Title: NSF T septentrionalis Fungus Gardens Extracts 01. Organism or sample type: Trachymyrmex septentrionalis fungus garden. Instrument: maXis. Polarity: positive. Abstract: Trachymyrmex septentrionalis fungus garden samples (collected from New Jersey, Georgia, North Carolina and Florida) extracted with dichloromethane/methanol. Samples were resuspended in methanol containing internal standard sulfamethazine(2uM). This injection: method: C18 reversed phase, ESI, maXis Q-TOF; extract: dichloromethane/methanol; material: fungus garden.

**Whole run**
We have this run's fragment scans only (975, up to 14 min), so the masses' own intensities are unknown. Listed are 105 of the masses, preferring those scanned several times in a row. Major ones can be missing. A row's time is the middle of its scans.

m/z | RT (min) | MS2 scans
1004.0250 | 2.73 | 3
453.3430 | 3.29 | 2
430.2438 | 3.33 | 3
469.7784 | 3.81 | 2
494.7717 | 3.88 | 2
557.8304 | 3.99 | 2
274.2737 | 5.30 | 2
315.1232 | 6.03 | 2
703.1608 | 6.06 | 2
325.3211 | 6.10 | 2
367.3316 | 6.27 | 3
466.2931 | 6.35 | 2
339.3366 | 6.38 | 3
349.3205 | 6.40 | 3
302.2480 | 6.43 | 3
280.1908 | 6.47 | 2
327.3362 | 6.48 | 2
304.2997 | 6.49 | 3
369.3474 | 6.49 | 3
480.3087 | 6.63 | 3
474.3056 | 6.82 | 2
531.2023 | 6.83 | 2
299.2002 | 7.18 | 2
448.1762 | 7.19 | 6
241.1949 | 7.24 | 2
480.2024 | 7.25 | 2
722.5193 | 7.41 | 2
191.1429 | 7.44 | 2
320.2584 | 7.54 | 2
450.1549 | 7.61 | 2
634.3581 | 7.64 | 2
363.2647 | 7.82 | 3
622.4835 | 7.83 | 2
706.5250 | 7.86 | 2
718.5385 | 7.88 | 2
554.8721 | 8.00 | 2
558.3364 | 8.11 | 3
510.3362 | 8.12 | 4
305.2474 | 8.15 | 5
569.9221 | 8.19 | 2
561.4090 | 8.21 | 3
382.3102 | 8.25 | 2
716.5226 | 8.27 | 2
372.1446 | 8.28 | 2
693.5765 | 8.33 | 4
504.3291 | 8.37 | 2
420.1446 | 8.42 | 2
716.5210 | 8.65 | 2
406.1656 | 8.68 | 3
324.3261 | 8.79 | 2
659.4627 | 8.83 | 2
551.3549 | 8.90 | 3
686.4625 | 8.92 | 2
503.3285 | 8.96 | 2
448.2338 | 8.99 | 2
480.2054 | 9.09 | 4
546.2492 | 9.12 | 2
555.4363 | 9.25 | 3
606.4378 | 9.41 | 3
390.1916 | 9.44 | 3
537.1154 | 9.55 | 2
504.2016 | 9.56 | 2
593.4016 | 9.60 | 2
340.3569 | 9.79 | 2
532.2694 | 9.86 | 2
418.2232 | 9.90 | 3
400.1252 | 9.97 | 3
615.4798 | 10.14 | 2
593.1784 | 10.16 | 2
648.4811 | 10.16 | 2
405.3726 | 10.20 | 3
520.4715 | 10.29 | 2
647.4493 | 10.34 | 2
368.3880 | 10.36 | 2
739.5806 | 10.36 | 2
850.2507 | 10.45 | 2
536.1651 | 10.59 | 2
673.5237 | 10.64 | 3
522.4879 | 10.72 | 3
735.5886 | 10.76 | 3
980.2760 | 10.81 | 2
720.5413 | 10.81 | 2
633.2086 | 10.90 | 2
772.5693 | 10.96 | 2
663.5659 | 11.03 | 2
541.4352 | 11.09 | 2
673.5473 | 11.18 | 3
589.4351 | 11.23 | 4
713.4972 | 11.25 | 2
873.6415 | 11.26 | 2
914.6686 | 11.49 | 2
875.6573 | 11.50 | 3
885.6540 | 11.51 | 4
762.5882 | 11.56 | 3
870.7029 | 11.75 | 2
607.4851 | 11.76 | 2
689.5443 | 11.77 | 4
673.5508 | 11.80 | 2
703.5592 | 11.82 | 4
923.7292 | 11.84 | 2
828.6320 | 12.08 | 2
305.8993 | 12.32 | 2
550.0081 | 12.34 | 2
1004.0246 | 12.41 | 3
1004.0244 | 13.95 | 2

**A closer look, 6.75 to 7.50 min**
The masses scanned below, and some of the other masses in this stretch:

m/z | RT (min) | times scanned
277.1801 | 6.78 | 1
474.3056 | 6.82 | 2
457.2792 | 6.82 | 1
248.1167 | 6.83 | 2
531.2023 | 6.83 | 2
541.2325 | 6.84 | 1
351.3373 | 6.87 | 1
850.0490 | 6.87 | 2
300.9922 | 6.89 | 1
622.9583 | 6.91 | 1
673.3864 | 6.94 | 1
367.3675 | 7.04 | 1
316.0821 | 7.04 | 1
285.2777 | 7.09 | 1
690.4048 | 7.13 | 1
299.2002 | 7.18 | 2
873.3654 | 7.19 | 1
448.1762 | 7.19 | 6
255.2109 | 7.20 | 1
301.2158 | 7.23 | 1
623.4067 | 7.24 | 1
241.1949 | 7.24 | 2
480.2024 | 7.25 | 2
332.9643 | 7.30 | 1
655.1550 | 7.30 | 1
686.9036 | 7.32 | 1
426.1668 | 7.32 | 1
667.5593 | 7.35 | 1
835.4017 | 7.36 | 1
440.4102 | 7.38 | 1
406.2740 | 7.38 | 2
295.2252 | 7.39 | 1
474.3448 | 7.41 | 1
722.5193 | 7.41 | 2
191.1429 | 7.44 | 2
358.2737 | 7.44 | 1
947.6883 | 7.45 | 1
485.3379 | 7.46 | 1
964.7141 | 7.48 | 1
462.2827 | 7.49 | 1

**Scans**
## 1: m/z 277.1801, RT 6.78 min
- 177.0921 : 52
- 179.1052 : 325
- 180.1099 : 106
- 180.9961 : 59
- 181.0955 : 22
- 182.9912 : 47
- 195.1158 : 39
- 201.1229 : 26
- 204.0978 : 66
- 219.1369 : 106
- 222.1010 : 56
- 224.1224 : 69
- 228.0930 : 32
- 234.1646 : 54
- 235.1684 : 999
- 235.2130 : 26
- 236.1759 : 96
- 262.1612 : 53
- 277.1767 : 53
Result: Likely formula C17H24O3 ([M+H]+, ion C17H25O3+). A better scan would help confirm this.
Possible structures for C17H24O3 [M+H]+ (probability):
(2,6-ditert-butyl-4-formylphenyl) acetate, CC(=O)Oc1c(C(C)(C)C)cc(C=O)cc1C(C)(C)C: 0.08
CC(=O)Oc1c(C)cc2c(c1O)C(C)CCC2C(C)C: 0.03
(2,4-ditert-butyl-6-formylphenyl) acetate, CC(=O)Oc1c(C=O)cc(C(C)(C)C)cc1C(C)(C)C: 0.03
not listed: 0.86
Assigned peaks:
219.1369 = C14H19O2+ loss of C3H6O
235.1684 = C15H23O2+ loss of C2H2O
277.1767 = precursor

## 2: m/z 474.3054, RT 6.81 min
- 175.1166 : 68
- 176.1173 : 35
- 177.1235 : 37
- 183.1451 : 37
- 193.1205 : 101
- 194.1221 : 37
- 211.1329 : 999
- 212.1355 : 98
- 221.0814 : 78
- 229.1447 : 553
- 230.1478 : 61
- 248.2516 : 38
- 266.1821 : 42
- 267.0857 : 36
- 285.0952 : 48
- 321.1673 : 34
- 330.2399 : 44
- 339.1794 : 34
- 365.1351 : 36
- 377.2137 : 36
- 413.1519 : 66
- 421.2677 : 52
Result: Ion formula C24H44NO8+; adduct and structure open. A better scan would help confirm this.
Assigned peaks:
211.1329 = C12H19O3+
221.0814 = C12H13O4+

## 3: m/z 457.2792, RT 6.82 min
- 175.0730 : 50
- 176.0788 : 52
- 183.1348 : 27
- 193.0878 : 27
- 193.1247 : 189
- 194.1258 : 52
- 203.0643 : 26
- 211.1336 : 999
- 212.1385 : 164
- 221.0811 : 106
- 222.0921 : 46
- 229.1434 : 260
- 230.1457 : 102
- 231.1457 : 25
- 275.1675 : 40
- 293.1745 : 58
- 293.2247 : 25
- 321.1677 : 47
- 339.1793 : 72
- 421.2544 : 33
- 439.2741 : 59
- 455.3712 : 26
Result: Ion formula C24H41O8+; adduct and structure open. A better scan would help confirm this.
Assigned peaks:
211.1336 = C12H19O3+
221.0811 = C12H13O4+
229.1434 = C12H21O4+
293.1745 = C17H25O4+ loss of C7H16O4
339.1793 = C18H27O6+ loss of C6H14O2

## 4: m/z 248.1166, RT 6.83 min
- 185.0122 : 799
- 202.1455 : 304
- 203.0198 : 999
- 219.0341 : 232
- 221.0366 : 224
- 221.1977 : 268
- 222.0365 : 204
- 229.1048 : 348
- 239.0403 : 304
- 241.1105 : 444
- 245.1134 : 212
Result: Tentative composition C10H19ClN3O2+. A better scan would help confirm this. Much of the strong signal is not assigned to this ion.

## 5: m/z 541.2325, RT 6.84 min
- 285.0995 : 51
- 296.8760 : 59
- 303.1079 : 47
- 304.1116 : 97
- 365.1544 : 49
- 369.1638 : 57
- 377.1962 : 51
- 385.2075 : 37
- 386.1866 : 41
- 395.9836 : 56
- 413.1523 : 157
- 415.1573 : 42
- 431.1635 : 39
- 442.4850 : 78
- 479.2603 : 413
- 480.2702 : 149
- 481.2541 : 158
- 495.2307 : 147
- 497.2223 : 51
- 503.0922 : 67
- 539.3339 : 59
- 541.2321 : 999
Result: Ranked ion formulas (unconfirmed): C24H37N4O8S+, score 0.10.

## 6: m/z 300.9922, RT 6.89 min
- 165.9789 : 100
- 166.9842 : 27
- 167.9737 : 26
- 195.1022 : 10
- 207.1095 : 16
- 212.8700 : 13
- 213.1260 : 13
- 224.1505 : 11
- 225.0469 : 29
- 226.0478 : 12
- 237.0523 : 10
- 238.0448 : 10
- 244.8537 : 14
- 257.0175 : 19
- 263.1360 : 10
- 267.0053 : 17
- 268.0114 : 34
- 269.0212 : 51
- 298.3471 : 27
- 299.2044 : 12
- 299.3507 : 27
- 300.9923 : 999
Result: Ion formula C14H9N2S3+; adduct and structure open. A better scan would help confirm this.

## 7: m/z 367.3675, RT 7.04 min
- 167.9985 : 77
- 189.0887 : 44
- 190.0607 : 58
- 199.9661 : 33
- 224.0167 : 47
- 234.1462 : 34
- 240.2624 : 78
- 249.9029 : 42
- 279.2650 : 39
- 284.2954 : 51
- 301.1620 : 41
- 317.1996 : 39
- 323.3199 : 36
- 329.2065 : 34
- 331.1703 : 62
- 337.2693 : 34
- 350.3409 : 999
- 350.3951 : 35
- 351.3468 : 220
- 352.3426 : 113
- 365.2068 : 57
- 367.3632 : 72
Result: Likely formula C23H46N2O ([M+H]+, ion C23H47N2O+). Likely class: Fatty Acyls.
Assigned peaks:
284.2954 = C18H38NO+ loss of C5H9N
350.3409 = C23H44NO+ loss of NH3

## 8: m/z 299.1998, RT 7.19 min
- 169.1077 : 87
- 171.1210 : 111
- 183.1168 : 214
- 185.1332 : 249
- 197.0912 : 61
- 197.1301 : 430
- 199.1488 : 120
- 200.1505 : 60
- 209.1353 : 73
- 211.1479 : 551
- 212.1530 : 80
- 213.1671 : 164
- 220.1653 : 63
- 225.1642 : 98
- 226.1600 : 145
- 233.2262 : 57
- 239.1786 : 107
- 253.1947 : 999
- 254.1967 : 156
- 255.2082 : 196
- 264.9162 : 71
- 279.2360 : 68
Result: Ion formula C20H27O2+; adduct and structure open. A better scan would help confirm this.
Possible structures (probability):
CC(C)c1ccc2c(c1)C(O)CC1C(C)(C(=O)O)CCCC21C as [M+H-H2O]+: 0.07
CC(C)c1ccc2c(c1)C=CC1C(C)(C(=O)O)CCCC21C as [M+H]+: 0.03
not listed: 0.90
Assigned peaks:
183.1168 = C14H15+ loss of C6H12O2
185.1332 = C14H17+ loss of C6H10O2
199.1488 = C15H19+ loss of C5H8O2
211.1479 = C16H19+ loss of C4H8O2
225.1642 = C17H21+ loss of C3H6O2
239.1786 = C18H23+ loss of C2H4O2
253.1947 = C19H25+ loss of CH2O2

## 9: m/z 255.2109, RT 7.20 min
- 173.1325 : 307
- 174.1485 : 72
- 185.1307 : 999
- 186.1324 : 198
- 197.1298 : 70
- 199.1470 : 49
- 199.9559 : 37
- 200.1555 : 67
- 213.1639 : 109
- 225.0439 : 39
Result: Tentative composition C19H27+. May be an in-source fragment.

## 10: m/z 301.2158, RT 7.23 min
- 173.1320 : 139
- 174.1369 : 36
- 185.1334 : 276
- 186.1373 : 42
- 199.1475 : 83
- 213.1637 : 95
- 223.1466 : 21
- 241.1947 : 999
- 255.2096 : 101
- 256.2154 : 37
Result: Likely formula C20H28O2 ([M+H]+, ion C20H29O2+).
Possible structures for C20H28O2 [M+H]+ (probability):
dehydroabietic acid, CC(C)c1ccc2c(c1)CCC1C(C)(C(=O)O)CCCC21C: 0.29
CC1(C)CCC(C)(C)c2cc3c(cc21)CCCC3CC(=O)O: 0.04
not listed: 0.67
Assigned peaks:
173.1320 = C13H17+ loss of C7H12O2
199.1475 = C15H19+ loss of C5H10O2
213.1637 = C16H21+ loss of C4H8O2
241.1947 = C18H25+ loss of C2H4O2
255.2096 = C19H27+ loss of CH2O2

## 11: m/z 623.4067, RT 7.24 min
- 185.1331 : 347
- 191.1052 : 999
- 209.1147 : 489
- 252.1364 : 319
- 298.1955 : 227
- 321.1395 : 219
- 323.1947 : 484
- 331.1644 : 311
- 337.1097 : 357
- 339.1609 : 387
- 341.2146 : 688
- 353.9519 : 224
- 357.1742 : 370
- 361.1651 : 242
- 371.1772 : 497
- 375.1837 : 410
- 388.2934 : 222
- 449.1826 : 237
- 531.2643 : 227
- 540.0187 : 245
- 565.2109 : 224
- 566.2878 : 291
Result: Elutes with scan 10, and together they fit one molecule, C20H28O2, as [M+H]+ there and [2M+Na]+ here. That would make the ion C40H56NaO4+.

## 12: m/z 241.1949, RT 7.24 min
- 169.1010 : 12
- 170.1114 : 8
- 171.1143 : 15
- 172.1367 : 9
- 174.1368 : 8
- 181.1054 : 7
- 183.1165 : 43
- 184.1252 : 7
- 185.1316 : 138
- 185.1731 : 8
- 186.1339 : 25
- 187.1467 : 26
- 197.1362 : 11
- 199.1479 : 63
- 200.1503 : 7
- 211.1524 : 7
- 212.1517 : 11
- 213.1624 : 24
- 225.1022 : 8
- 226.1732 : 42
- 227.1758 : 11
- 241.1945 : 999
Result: Ion formula C18H25+; adduct and structure open.
Assigned peaks:
169.1010 = C13H13+ loss of C5H12
183.1165 = C14H15+ loss of C4H10
185.1316 = C14H17+ loss of C4H8
199.1479 = C15H19+ loss of C3H6
241.1945 = precursor

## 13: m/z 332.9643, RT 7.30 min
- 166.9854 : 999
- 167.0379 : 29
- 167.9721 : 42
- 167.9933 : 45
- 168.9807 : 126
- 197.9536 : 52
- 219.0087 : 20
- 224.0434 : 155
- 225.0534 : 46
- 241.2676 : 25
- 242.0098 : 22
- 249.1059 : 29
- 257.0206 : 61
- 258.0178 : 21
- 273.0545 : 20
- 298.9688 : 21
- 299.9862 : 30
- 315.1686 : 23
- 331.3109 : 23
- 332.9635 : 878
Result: Likely inorganic or metal-containing ion.

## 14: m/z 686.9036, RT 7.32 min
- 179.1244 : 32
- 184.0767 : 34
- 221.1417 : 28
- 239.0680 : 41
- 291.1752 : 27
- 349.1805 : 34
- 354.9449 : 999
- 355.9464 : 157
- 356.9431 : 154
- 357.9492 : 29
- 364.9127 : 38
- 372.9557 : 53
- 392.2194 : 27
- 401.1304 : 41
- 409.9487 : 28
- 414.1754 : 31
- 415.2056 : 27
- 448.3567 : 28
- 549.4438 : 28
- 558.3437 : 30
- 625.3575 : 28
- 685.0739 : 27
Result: Likely inorganic or metal-containing ion.

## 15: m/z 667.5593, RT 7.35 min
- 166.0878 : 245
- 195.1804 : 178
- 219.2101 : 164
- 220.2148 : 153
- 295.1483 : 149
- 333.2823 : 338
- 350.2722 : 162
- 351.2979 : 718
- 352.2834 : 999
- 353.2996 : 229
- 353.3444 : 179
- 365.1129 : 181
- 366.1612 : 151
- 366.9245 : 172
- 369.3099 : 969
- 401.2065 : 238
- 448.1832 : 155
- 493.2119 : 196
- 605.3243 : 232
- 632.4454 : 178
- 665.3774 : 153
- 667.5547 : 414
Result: Tentative composition C39H75N2O6+. A better scan would help confirm this.

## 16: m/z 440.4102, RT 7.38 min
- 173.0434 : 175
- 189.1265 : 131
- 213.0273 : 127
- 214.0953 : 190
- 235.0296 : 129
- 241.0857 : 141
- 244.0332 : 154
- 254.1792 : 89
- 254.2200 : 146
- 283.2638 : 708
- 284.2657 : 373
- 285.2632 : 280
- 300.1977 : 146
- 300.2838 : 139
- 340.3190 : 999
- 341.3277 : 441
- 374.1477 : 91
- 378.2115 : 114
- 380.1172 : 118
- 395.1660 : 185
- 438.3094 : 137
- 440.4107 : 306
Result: Tentative composition C27H54NO3+.

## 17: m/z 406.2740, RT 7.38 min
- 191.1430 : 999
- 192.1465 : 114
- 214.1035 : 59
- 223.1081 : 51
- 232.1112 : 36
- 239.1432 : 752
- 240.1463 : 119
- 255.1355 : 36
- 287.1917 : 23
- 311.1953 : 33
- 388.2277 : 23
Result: Likely formula C27H32O2 ([M+NH4]+, ion C27H36NO2+). Likely class: Benzene and substituted derivatives.
Assigned peaks:
191.1430 = C13H19O+
239.1432 = C17H19O+ loss of C10H17NO

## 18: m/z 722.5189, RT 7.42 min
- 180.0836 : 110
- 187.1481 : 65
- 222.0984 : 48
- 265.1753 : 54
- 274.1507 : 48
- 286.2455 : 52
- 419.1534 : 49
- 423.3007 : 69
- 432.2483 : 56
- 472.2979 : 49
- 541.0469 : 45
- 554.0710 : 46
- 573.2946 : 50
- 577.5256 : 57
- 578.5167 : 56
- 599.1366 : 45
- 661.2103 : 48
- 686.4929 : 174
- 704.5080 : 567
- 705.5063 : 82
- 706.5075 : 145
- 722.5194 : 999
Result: Tentative composition C41H72NO9+. A better scan would help confirm this.

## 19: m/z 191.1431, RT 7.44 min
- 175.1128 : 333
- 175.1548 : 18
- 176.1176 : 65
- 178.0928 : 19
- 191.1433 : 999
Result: Ion formula C13H19O+; adduct and structure open. A better scan would help confirm this.

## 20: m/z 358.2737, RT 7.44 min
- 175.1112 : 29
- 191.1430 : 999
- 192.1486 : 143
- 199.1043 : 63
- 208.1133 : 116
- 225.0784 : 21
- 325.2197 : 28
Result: Likely formula C23H32O2 ([M+NH4]+, ion C23H36NO2+). Likely class: Benzene and substituted derivatives.
Possible structures for C23H32O2 [M+NH4]+ (probability):
CC(C)(C)c1cc(C(C)(C)c2ccc(O)c(C(C)(C)C)c2)ccc1O: 0.09
Cc1cc(O)c(C(C)C)cc1C(C)(C)c1cc(C(C)C)c(O)cc1C: 0.04
not listed: 0.87
Assigned peaks:
191.1430 = C13H19O+ loss of C10H17NO

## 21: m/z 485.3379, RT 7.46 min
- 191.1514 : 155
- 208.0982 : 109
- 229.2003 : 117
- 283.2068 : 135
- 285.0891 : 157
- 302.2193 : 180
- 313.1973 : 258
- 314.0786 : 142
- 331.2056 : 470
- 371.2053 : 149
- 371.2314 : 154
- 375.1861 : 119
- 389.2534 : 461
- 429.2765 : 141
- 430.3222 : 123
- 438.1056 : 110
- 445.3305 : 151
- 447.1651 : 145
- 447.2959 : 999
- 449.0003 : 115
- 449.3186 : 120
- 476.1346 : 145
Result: Tentative composition C29H45N2O4+. A better scan would help confirm this. Much of the strong signal is not assigned to this ion.

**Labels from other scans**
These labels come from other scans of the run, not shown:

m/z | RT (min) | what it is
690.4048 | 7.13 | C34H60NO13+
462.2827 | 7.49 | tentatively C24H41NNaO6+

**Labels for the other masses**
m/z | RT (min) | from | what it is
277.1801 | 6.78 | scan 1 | probably C17H24O3 [M+H]+
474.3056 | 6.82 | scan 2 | probably C24H44NO8+
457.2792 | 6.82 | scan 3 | probably C24H41O8+
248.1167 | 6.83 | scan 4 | tentatively C10H19ClN3O2+ (the spectrum may be mixed)
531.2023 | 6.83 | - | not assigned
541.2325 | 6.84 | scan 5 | not assigned
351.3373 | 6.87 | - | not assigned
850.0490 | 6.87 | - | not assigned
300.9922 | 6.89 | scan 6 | probably C14H9N2S3+
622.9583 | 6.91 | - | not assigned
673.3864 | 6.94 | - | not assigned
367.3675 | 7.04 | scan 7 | probably C23H46N2O [M+H]+
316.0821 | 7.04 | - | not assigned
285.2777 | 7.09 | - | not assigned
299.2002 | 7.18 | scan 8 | probably C20H27O2+
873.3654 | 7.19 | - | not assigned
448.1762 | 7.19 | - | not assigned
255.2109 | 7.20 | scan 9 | tentatively C19H27+
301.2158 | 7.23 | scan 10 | probably C20H28O2 [M+H]+
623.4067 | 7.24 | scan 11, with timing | probably [2M+Na]+ of the molecule that gives 301.2158 (C20H28O2)
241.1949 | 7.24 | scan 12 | C18H25+
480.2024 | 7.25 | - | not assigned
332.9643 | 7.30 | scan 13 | probably an inorganic or metal-containing ion
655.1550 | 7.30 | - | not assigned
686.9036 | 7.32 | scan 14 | probably an inorganic or metal-containing ion
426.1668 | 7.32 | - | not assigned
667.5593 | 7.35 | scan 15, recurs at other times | tentatively C39H75N2O6+ (perhaps background, or a peak's tail)
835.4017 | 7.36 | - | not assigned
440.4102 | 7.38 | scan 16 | tentatively C27H54NO3+
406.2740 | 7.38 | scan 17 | probably C27H32O2 [M+NH4]+
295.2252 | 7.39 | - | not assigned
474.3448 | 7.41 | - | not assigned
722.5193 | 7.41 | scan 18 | tentatively C41H72NO9+
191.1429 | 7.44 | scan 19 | probably C13H19O+
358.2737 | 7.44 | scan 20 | probably C23H32O2 [M+NH4]+
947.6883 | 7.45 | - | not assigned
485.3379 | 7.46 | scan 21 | tentatively C29H45N2O4+ (the spectrum may be mixed)
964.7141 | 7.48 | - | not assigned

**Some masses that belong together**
- At 7.23 min, 2 masses probably come from one molecule, C20H28O2: 301.2158 [M+H]+ and 623.4067 [2M+Na]+.